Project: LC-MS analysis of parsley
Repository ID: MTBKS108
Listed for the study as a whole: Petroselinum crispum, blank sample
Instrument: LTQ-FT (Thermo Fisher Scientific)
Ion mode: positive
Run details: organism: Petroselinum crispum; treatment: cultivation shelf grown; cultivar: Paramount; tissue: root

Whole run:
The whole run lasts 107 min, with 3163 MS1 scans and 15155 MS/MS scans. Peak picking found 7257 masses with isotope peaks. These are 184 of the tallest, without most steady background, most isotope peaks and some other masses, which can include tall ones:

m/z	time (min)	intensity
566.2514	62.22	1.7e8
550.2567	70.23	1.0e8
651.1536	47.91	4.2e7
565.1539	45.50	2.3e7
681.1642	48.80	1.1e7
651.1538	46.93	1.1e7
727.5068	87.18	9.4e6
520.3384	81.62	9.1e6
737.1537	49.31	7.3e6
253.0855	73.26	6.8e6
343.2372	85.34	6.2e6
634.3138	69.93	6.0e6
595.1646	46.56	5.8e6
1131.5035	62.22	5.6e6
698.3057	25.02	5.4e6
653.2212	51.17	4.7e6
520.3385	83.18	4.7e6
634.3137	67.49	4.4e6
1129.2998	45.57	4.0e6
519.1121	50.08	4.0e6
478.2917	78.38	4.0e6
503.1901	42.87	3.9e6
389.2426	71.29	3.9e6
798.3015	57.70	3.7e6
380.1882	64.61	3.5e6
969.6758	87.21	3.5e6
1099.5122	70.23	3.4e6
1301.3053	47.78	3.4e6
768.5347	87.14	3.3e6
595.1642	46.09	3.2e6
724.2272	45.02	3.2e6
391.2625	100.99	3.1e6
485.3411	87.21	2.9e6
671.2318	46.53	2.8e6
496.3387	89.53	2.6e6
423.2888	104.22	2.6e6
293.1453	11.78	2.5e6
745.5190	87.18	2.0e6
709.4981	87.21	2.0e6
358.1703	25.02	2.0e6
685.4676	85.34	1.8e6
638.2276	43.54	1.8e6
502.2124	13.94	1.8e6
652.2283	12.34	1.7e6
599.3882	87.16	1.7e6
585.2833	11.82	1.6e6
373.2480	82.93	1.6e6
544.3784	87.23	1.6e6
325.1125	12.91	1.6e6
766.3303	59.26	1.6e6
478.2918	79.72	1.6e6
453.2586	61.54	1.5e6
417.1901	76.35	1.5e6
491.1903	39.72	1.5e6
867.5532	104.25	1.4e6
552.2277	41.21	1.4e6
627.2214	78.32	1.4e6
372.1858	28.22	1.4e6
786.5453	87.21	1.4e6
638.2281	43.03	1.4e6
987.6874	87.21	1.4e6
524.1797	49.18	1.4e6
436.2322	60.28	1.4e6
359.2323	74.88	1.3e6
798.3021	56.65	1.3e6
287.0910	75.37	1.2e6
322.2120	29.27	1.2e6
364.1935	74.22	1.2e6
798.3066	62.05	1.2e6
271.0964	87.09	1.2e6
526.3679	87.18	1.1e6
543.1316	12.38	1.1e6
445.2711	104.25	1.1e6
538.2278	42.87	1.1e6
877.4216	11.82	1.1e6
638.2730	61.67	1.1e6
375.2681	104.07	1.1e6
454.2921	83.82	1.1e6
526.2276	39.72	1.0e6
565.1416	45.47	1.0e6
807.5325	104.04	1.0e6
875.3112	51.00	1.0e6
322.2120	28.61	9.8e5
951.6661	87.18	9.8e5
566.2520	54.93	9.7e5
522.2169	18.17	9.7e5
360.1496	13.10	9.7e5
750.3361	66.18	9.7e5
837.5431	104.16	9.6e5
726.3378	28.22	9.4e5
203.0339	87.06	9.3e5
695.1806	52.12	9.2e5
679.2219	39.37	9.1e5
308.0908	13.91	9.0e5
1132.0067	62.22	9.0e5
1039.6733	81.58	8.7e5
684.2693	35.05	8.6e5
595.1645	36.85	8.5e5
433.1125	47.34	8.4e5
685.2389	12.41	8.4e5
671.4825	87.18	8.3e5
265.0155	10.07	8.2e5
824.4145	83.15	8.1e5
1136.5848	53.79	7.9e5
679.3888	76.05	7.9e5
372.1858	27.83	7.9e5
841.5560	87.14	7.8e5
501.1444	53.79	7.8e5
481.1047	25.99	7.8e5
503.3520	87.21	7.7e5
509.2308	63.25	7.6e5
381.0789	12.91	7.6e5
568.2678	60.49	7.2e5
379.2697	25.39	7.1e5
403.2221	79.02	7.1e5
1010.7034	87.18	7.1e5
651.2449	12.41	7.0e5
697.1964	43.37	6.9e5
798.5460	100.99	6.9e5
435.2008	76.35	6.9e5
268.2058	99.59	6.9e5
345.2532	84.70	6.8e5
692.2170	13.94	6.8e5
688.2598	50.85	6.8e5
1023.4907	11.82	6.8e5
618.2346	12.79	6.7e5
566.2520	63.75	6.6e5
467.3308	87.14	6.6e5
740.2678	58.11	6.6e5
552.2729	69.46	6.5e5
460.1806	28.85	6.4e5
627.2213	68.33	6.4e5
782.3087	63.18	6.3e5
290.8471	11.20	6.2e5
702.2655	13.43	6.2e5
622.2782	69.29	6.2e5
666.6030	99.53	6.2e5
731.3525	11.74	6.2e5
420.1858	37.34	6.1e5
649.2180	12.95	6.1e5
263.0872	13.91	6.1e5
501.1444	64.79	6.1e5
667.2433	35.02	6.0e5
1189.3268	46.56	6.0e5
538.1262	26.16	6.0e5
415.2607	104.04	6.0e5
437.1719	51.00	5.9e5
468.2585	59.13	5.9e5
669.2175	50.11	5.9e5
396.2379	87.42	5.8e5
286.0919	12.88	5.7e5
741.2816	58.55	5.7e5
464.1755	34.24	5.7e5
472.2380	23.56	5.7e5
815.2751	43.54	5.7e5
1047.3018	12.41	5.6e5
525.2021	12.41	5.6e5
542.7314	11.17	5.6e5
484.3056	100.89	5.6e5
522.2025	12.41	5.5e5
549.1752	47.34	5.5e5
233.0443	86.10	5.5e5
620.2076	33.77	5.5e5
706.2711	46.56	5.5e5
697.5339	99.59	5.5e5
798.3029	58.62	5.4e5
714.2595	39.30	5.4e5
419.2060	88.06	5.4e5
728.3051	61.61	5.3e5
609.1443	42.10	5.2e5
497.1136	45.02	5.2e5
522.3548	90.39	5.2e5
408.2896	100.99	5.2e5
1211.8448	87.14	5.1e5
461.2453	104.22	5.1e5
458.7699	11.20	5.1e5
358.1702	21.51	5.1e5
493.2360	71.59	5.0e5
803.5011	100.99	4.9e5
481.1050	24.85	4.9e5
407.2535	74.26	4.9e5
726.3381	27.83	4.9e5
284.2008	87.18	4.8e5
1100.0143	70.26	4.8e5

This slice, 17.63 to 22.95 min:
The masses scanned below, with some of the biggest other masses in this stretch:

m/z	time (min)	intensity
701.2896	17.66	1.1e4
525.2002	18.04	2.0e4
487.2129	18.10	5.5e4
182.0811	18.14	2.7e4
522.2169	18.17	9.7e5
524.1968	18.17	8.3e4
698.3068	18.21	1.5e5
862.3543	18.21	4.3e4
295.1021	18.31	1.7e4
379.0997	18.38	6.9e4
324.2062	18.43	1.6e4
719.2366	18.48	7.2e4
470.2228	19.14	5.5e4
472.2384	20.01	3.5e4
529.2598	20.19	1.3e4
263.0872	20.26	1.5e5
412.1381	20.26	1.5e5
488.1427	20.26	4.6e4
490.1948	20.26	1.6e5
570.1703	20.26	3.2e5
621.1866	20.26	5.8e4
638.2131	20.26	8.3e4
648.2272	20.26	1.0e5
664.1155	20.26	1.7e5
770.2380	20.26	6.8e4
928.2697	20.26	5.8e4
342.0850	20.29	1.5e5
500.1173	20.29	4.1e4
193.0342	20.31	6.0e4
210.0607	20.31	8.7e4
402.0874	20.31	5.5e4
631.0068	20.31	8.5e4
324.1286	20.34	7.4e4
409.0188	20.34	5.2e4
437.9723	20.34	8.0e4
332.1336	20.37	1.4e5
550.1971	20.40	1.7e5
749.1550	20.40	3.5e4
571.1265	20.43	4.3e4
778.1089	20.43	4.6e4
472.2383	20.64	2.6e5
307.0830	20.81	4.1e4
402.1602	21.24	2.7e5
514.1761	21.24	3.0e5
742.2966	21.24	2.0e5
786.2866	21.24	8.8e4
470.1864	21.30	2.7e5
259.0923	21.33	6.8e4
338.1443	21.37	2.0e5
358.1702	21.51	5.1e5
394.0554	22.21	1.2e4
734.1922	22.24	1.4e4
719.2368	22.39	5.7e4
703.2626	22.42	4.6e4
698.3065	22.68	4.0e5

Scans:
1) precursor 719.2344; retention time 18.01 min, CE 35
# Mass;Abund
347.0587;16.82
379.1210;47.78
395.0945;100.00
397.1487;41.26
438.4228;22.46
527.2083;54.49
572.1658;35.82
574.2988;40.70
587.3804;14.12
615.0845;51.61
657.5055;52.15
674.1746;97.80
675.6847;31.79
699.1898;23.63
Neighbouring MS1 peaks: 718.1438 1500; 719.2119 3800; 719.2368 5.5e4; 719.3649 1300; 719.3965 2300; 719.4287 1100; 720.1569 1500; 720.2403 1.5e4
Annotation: Formula candidates: C26H43N2O21+, score 0.23.

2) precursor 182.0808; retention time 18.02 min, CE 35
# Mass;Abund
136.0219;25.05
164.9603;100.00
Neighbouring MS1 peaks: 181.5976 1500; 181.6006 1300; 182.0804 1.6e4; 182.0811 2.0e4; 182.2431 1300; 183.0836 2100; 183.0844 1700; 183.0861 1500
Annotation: Ion formula probably C9H12NO3+. This scan alone may not settle the call. Some main peaks are unassigned, so the spectrum may be mixed. The spectrum may be mixed.

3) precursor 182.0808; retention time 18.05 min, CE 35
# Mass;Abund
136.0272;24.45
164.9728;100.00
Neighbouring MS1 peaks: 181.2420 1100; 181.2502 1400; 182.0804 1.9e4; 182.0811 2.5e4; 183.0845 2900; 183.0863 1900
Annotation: Ion formula probably C9H12NO3+. This scan alone may not settle the call. Some main peaks are unassigned, so the spectrum may be mixed.

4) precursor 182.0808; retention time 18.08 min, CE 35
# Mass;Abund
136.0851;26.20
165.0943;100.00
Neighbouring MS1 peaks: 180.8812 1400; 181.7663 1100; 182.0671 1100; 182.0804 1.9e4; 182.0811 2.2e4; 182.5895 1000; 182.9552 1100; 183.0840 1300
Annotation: Ion formula probably C9H12NO3+. This scan alone may not settle the call. Some main peaks are unassigned, so the spectrum may be mixed.

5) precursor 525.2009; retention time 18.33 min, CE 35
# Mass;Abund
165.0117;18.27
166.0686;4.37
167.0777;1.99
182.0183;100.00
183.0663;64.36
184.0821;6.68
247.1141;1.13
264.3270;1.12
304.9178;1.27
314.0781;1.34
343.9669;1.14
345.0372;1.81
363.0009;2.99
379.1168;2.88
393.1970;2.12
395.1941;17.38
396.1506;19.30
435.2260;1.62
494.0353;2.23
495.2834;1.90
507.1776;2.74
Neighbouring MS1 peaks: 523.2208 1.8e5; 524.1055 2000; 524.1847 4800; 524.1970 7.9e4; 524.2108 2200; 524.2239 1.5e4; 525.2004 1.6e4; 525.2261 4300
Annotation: Unknown.

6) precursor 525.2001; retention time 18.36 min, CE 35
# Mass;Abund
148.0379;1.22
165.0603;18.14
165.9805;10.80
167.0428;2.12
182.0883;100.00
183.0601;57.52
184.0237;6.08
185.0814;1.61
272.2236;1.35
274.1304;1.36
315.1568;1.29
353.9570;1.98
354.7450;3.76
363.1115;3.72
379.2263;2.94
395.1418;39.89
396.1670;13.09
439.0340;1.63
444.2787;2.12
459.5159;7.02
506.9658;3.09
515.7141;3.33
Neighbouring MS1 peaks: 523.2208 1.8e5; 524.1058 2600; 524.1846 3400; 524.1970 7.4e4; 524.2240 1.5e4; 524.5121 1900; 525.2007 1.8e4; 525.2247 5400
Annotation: No confident match or formula.

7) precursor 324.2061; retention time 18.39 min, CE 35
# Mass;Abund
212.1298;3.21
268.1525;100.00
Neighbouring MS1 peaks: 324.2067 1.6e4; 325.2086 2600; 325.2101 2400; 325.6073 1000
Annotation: Ion formula probably C20H26N3O+. This scan alone may not settle the call. Some main peaks are unassigned, so the spectrum may be mixed.

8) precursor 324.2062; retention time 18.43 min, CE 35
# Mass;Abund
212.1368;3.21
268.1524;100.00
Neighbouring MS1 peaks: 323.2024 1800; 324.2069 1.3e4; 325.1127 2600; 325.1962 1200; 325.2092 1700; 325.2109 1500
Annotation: Ion formula probably C20H26N3O+. This scan alone may not settle the call. Some main peaks are unassigned, so the spectrum may be mixed.

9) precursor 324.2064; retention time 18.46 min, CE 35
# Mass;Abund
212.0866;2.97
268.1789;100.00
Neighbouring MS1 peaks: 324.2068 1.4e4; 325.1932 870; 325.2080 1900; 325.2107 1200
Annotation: Ion formula probably C20H26N3O+. This scan alone may not settle the call.

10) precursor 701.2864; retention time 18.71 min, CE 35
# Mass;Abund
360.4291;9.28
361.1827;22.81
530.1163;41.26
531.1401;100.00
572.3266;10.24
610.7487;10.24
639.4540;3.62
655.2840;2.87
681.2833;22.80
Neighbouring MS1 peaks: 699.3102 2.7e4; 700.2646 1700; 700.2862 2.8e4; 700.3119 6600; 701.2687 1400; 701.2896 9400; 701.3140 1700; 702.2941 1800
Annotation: Formula only (level 4): C38H39F3N6O2S, [M+H]+.
Peak assignments: m/z 681.2833 C38H39F2N6O2S+ (loss of HF); m/z 572.3266 C36H40N6O+•; m/z 530.1163 C29H19F3N3O2S+ (loss of C9H21N3)

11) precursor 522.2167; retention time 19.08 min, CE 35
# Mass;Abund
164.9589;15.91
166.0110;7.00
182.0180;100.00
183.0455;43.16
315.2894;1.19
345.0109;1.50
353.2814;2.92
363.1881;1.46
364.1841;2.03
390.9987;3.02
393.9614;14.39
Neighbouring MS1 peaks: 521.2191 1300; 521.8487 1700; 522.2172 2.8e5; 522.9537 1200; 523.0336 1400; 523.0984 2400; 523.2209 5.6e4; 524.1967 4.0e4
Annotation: Formula candidates: C18H42N3O8P2S+, score 0.18.

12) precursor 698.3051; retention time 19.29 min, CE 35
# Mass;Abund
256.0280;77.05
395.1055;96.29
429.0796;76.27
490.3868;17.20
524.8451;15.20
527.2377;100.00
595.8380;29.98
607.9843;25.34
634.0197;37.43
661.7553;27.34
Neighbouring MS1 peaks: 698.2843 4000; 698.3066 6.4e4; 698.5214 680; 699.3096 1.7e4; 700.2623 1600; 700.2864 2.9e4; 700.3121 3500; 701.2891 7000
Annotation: Formula candidates: C30H54NO13P2+, score 0.14.

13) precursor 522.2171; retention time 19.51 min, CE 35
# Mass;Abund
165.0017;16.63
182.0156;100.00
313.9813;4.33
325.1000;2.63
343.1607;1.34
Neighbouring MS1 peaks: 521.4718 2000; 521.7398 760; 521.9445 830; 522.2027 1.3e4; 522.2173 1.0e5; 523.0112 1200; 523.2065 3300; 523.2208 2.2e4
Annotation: Formula candidates: C26H38NO6P2+, score 0.30.

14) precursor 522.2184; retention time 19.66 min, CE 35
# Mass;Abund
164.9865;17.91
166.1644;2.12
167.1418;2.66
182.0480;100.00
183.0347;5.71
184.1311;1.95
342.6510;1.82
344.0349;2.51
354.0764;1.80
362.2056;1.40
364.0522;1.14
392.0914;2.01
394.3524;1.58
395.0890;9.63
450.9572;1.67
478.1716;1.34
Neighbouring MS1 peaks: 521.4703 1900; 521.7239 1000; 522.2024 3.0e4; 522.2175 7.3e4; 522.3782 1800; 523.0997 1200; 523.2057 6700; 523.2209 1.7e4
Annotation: No annotation.

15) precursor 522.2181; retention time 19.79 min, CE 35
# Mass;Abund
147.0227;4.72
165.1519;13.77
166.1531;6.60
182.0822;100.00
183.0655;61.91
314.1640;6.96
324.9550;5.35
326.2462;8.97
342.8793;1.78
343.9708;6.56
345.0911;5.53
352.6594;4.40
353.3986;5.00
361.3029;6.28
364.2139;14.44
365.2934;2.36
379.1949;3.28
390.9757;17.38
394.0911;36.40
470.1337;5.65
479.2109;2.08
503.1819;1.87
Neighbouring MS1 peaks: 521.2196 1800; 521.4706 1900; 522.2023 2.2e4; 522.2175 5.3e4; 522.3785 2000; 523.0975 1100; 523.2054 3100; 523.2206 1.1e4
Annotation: Ion formula probably C22H36NO13+. Estimated probability 0.59.
Peak assignments: m/z 183.0655 C9H11O4+; m/z 182.0822 C9H12NO3+

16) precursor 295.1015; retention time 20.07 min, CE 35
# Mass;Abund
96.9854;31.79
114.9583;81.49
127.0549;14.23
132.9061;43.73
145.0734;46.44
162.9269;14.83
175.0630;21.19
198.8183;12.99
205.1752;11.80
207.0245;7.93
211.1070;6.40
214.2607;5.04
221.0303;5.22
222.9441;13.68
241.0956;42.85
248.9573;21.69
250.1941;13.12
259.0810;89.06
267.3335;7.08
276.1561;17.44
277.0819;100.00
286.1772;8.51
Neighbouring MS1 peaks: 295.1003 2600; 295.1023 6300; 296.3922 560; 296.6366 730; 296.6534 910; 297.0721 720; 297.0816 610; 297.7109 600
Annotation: Mass differences fit 2 H2O to 259.0810. Fragments with one fitting formula: 127.0549 C10H7+.

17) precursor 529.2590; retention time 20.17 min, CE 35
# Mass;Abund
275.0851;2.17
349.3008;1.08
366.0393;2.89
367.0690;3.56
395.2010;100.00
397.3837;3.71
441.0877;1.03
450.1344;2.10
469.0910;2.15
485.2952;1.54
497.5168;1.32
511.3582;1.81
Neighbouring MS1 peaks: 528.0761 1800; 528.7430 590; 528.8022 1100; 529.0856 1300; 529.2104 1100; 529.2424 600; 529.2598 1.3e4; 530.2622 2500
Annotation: Formula candidates: C33H37O6+, score 0.16.

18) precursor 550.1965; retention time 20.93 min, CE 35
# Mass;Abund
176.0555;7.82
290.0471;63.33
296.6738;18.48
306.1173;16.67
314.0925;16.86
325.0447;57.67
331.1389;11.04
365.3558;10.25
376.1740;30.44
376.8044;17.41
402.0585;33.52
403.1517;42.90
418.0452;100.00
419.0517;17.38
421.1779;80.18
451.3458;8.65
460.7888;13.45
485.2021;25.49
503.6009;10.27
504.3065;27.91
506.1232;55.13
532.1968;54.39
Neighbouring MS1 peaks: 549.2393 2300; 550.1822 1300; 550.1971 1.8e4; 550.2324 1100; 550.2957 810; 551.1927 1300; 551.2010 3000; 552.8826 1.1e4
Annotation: Formula candidates: C30H30F2N3O3S+, score 0.42; C33H29FN3O2S+, score 0.37.

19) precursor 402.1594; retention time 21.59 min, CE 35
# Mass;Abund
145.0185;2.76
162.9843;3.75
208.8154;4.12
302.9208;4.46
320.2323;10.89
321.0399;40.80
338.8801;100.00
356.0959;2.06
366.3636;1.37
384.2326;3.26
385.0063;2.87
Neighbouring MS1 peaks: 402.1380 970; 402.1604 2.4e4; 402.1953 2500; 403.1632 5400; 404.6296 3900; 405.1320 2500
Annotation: Ion formula probably C19H24N5O3S+. Some main peaks are unassigned, so the spectrum may be mixed.

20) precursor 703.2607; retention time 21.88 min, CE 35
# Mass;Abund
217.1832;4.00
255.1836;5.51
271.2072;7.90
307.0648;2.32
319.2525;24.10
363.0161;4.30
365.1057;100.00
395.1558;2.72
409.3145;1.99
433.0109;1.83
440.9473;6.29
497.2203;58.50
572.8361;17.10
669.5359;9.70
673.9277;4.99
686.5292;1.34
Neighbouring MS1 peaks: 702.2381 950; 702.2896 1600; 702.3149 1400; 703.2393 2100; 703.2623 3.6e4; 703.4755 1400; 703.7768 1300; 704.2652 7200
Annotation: Formula candidates: C36H42ClF2N2O8+, score 0.84. Top candidate: [M+H]+ of C36H41ClF2N2O8.

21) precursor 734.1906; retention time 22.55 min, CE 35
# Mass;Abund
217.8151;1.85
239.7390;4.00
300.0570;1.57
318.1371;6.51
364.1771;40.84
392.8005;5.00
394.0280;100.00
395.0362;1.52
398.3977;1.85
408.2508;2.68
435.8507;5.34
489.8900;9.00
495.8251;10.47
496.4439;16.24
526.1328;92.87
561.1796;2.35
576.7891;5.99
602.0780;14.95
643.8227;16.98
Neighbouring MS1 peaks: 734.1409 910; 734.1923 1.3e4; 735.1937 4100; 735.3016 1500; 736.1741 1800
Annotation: Formula candidates: C26H41NO21P+, score 0.38; C31H37NNaO18+, score 0.30.

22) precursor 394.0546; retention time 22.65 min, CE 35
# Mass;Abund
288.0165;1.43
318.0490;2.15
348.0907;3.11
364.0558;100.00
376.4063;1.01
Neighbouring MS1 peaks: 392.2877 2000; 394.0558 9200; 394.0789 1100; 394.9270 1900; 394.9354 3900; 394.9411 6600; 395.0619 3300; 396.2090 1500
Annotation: Formula candidates: C20H17BrN3O+, score 0.38.

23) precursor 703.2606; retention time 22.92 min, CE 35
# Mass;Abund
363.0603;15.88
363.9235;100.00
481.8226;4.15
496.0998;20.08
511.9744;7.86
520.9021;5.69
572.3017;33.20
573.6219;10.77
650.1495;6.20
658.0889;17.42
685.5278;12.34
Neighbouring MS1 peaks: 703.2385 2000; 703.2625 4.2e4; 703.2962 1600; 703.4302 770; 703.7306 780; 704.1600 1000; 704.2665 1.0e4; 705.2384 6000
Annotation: Unknown.

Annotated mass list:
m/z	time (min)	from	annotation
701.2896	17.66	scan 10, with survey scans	probably an isotope peak of 700.2861, and not the ion that its scan alone suggests
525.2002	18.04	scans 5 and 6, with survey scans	probably an isotope peak of 524.1968
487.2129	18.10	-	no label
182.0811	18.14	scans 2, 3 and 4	tentatively C9H12NO3+ (the spectrum may be mixed)
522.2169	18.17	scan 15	tentatively C22H36NO13+
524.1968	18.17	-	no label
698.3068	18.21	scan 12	no label
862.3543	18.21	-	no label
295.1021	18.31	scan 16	no label
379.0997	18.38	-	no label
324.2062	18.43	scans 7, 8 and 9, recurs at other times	tentatively C20H26N3O+ (the spectrum may be mixed) (perhaps background, or a peak's tail)
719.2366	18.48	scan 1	no label
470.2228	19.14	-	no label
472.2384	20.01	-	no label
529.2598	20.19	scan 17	no label
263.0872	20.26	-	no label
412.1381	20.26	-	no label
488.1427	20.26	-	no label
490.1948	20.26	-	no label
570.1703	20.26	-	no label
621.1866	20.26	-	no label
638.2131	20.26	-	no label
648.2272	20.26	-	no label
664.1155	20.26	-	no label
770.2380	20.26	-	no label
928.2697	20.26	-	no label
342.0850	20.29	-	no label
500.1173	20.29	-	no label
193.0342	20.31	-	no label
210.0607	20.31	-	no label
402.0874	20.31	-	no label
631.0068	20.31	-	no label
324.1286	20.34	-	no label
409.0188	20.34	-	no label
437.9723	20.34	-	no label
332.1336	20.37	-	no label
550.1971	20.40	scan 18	no label
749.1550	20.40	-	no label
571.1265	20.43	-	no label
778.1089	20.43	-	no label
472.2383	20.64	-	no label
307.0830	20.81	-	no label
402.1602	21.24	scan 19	tentatively C19H24N5O3S+ (the spectrum may be mixed)
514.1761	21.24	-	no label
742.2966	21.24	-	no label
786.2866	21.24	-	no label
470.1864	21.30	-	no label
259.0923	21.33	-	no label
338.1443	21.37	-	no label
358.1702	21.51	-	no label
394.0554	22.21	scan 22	no label
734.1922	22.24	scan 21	no label
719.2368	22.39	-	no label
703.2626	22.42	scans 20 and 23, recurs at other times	no label (perhaps background, or a peak's tail)
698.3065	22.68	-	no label